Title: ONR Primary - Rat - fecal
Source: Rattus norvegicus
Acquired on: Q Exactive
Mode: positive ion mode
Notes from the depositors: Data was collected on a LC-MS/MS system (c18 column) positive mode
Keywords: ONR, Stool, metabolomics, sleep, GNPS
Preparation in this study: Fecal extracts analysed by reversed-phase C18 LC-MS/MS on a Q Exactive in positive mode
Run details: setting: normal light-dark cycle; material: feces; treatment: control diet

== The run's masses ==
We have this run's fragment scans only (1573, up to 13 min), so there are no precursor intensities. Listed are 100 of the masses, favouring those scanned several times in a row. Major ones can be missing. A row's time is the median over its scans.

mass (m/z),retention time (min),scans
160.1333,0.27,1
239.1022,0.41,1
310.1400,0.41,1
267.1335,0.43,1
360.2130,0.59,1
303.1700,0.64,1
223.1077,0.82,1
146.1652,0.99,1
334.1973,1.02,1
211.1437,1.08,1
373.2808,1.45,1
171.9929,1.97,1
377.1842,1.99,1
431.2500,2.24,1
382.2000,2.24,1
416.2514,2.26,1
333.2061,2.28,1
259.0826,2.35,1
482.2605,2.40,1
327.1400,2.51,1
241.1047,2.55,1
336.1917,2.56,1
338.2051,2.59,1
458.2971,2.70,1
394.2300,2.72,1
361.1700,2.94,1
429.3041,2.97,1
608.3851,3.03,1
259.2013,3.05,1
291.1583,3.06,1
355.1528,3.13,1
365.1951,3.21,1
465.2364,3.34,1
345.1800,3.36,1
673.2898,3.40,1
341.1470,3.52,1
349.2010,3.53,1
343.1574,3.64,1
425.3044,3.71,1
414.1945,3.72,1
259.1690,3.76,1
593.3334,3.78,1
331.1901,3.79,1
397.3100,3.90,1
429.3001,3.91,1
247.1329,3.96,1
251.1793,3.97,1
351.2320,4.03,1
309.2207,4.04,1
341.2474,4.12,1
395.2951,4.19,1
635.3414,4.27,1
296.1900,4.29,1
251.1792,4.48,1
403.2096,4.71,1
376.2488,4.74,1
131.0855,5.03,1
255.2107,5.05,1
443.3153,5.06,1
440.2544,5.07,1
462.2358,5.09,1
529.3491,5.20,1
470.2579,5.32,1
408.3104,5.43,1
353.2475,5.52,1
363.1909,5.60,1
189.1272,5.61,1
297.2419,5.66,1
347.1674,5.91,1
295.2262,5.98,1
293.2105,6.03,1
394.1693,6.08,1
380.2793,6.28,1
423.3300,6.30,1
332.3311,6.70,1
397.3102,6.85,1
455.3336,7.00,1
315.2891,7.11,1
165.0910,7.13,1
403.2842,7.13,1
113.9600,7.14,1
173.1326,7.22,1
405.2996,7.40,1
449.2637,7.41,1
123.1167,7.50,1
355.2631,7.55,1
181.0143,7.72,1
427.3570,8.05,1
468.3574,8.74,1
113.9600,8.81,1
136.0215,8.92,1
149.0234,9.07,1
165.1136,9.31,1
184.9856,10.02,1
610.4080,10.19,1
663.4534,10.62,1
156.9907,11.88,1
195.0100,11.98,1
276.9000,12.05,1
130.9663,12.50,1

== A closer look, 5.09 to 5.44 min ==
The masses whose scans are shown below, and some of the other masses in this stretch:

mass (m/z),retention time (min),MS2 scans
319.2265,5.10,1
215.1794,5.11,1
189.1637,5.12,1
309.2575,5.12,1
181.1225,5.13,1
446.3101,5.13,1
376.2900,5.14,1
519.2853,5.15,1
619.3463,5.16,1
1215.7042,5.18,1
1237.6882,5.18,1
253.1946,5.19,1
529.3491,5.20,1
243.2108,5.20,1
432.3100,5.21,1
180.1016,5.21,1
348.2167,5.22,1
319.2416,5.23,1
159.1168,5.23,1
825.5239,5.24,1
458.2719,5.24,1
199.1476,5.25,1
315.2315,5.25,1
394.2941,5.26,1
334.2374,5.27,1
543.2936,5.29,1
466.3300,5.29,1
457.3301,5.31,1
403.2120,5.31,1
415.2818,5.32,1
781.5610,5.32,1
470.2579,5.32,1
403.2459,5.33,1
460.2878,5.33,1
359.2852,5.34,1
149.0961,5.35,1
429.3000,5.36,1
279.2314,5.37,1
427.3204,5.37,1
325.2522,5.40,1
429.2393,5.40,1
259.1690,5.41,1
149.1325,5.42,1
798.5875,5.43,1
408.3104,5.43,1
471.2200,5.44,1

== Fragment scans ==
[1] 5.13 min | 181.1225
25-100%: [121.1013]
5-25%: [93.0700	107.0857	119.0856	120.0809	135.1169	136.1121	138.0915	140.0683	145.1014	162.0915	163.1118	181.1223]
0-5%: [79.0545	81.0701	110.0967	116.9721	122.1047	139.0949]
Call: Losses from the precursor: H2O to 163.1118, C2H4O2 to 121.1013. Formula candidates: C11H17O2+ 0.85. If C11H17O2+: fragment formulas: 163.1118 C11H15O+, 121.1013 C9H13+. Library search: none.

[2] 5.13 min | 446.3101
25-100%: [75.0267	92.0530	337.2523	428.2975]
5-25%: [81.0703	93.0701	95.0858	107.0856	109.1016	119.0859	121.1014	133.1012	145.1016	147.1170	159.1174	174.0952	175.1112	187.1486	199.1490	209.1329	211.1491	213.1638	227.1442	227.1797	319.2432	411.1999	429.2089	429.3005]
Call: Ion C27H44NO2S+, likely [M+H-2H2O]+ of C27H47NO4S; structure open.
Structure candidates for C27H47NO4S [M+H-2H2O]+, most likely first:
  0.50 CSCCNC(=O)CCC(C)C1CCC2C3C(O)CC4CC(O)CCC4(C)C3CC(O)C12C
  0.50 not listed

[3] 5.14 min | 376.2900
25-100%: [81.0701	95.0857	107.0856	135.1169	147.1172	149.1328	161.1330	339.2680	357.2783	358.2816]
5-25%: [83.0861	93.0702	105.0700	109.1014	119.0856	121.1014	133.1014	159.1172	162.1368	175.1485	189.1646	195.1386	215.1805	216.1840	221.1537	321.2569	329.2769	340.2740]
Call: Small ions: 161.1330 C12H17+, 147.1172 C11H15+, 135.1169 C10H15+, 95.0857 C7H11+, 81.0701 C6H9+. No formula scored well. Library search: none.

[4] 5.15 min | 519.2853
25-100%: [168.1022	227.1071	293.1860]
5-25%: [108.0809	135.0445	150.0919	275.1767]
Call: Formula candidates: C31H39N2O5+ 0.64. Top candidate: [M+H]+ of C31H38N2O5. If C31H39N2O5+: fragment formulas: 293.1860 C16H25N2O3+, 275.1767 C16H23N2O2+, 227.1071 C15H15O2+, 168.1022 C9H14NO2+, 135.0445 C8H7O2+, 108.0809 C7H10N+. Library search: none.

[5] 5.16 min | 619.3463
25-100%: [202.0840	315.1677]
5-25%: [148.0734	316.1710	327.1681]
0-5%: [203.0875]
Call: Peaks explained: 327.1681 C17H24N2NaO3+, 202.0840 C10H13NNaO2+, 148.0734 C7H11NNaO+. Likely Stercobilinogen, CCC1C(=O)NC(Cc2[nH]c(Cc3[nH]c(CC4NC(=O)C(C)C4CC)c(C)c3CCC(=O)O)c(CCC(=O)O)c2C)C1C (C33H48N4O6, [M+Na]+).
Structure candidates for C33H48N4O6 [M+Na]+, most likely first:
  0.77 Stercobilinogen, CCC1C(=O)NC(Cc2[nH]c(Cc3[nH]c(CC4NC(=O)C(C)C4CC)c(C)c3CCC(=O)O)c(CCC(=O)O)c2C)C1C
  0.23 not listed

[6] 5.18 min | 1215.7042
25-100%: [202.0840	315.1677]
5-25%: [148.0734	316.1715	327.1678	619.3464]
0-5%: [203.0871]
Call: Elutes with scan 5, and together they fit one molecule, C33H48N4O6, as [M+Na]+ there and [2M+Na]+ here. So this ion is probably C66H96N8NaO12+.

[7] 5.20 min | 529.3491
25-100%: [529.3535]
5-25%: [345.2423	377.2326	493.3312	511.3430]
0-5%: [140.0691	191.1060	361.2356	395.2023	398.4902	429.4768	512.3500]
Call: Ion C30H50NaO6+, likely [M+Na]+ of C30H50O6; structure open.

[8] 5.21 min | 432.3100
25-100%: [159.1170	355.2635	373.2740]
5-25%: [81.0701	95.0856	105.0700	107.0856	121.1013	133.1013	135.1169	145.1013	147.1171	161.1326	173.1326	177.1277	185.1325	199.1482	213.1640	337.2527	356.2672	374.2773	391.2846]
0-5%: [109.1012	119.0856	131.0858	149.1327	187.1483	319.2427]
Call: Best ion formula, uncertain: C26H42NO4+. This ion alone may not settle the call.

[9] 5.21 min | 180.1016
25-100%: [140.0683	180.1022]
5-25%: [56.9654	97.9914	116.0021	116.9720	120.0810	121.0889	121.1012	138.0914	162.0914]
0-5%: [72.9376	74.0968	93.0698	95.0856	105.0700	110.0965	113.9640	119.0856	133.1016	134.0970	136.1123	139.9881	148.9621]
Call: Losses from the precursor: H2O to 162.0914, C2H2O to 138.0914, C2H4O2 to 120.0810. Ion formula C10H14NO2+; adduct and structure open.

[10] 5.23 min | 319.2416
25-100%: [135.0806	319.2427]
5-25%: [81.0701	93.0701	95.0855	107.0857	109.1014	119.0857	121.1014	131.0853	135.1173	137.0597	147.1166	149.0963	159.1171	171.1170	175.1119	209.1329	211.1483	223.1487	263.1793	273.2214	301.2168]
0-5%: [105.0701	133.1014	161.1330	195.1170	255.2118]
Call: Losses from the precursor: C4H8 to 263.1793. Best ion formula, uncertain: C24H31+. A better scan would help confirm this.

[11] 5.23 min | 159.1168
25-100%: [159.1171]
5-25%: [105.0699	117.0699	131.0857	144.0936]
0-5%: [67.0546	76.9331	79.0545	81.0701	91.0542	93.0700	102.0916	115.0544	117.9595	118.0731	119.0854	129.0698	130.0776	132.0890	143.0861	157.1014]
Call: Ion formula C12H15+; adduct and structure open.

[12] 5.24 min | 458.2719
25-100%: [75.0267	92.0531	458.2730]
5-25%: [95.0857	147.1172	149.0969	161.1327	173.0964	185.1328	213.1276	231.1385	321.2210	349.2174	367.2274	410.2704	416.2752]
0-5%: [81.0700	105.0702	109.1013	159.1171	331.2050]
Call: Small ions: 161.1327 C12H17+, 149.0969 C10H13O+, 147.1172 C11H15+, 95.0857 C7H11+. Formula candidates: C27H40NO3S+ 0.69. Top candidate: [M+H]+ of C27H39NO3S. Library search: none.

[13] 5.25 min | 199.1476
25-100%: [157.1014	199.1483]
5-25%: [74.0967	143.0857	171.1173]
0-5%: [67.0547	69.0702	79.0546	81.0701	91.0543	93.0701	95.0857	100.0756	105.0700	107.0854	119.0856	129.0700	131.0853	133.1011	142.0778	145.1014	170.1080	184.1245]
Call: Losses from the precursor: C2H4 to 171.1173, C3H6 to 157.1014, C4H8 to 143.0857, C5H8 to 131.0853. Best ion formula, uncertain: C15H19+.

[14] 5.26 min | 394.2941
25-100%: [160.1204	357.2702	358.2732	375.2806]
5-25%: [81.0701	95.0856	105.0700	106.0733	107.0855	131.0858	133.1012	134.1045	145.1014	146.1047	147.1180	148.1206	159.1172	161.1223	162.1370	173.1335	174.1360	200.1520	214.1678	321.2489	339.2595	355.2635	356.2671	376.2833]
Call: Small ions: 159.1172 C12H15+, 133.1012 C10H13+, 105.0700 C8H9+, 95.0856 C7H11+, 81.0701 C6H9+. No formula scored well. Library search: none.

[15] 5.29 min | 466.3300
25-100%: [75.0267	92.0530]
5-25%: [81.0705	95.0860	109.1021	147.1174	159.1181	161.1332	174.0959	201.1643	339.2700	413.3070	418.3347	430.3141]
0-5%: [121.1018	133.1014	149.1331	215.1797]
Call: Small ions: 161.1332 C12H17+, 147.1174 C11H15+, 95.0860 C7H11+, 81.0705 C6H9+. No formula scored well. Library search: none.

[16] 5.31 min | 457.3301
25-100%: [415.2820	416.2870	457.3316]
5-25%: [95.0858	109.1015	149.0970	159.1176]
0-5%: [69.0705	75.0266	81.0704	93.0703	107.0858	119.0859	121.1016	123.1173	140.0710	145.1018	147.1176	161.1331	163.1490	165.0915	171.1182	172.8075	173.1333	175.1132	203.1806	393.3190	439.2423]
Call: Fragments: 415.2820 C24H40NaO4+, 159.1176 C12H15+, 149.0970 C10H13O+, 145.1018 C11H13+, 109.1015 C8H13+, 95.0858 C7H11+. Best ion formula, uncertain: C27H46NaO4+.
Structure candidates for C27H46O4 [M+Na]+, most likely first:
  0.04 CC(C)OC1CC2CC(O)CCC2(C)C2CCC3(C)C(C(C)CCC(=O)O)CCC3C12
  0.03 CC(C)OC(=O)CCC(C)C1CCC2C3C(O)CC4CC(O)CCC4(C)C3CCC12C
  0.03 CC(C)OC(=O)CCC(C)C1CCC2C3CCC4CC(O)CCC4(C)C3CC(O)C12C (in silico)
  0.90 not listed

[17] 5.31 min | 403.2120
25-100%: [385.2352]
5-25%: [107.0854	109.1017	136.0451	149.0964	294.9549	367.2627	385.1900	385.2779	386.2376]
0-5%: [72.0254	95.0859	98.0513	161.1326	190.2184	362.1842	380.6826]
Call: Small ions: 149.0964 C10H13O+, 109.1017 C8H13+, 107.0854 C8H11+. No formula scored well. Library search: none.

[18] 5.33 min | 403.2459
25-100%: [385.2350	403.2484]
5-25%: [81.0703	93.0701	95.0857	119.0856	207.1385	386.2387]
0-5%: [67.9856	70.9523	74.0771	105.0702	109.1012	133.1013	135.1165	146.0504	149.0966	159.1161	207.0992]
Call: Losses from the precursor: H2O to 385.2350. Ion C22H36NaO5+, likely [M+Na]+ of C22H36O5; structure open.
Structure candidates for C22H36O5 [M+Na]+, most likely first:
  0.15 Limaprost, CCCCC(C)CC(O)C=CC1C(O)CC(=O)C1CCCCC=CC(=O)O
  0.10 16,16-dimethyl Prostaglandin E2, CCCCC(C)(C)C(O)C=CC1C(O)CC(=O)C1CC=CCCCC(=O)O
  0.75 not listed

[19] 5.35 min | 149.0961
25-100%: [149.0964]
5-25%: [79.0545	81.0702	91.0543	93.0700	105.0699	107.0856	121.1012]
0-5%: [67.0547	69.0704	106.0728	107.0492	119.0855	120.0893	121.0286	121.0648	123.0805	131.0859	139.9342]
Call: Ion formula C10H13O+; adduct and structure open.

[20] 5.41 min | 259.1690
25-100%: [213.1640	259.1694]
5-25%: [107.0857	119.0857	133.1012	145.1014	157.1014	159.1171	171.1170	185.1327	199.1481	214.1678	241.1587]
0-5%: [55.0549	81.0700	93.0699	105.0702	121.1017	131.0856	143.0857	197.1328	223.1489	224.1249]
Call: Assigned ions: 213.1640 C16H21+, 171.1170 C13H15+, 159.1171 C12H15+, 157.1014 C12H13+. Ion formula C17H23O2+; adduct and structure open.
Structure candidates for C17H22O2 [M+H]+, most likely first:
  0.10 C=C1CCC2C(OC(=O)C23CC3C)C2C(=C)CCC12
  0.90 not listed

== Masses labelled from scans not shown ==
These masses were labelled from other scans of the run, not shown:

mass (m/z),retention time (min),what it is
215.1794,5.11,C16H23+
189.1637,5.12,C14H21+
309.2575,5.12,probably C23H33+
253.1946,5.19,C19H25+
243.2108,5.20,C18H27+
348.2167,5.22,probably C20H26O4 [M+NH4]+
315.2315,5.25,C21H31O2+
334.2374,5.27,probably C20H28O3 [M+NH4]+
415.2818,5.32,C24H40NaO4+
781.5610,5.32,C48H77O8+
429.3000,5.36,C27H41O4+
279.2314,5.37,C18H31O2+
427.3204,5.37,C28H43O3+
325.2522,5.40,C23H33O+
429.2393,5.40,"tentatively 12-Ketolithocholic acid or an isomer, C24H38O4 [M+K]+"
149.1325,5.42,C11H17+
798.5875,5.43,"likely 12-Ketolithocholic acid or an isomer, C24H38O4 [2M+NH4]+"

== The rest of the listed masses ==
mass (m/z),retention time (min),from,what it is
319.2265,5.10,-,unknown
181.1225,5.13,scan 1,unknown
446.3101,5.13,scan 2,probably C27H47NO4S [M+H-2H2O]+
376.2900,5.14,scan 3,unknown
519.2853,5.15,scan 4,unknown
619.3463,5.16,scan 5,"likely Stercobilinogen, C33H48N4O6 [M+Na]+"
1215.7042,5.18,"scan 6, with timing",probably [2M+Na]+ of the molecule that gives 619.3463 (likely Stercobilinogen)
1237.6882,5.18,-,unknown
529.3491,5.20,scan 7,probably C30H50O6 [M+Na]+
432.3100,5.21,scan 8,tentatively C26H42NO4+
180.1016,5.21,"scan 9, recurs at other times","probably C10H14NO2+ (perhaps background, or a peak's tail)"
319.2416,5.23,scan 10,tentatively C24H31+
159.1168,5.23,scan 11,C12H15+
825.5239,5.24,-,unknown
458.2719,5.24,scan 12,unknown
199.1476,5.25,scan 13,tentatively C15H19+
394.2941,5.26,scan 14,unknown
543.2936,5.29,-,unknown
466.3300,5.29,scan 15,unknown
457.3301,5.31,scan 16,tentatively C27H46NaO4+
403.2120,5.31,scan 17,unknown
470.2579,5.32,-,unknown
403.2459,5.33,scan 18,probably C22H36O5 [M+Na]+
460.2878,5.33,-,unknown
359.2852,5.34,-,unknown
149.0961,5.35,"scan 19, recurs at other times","C10H13O+ (perhaps background, or a peak's tail)"
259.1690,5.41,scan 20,C17H23O2+
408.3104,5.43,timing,probably [M+NH4]+ of the molecule that gives 798.5875 (likely 12-Ketolithocholic acid or an isomer)
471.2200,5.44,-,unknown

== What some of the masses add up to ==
- At 5.16 min, 2 masses probably come from one molecule, likely Stercobilinogen (C33H48N4O6): 619.3463 [M+Na]+ and 1215.7042 [2M+Na]+.
- At 5.43 min, 2 masses probably come from one molecule, likely 12-Ketolithocholic acid or an isomer (C24H38O4): 798.5875 [2M+NH4]+ and 408.3104 [M+NH4]+.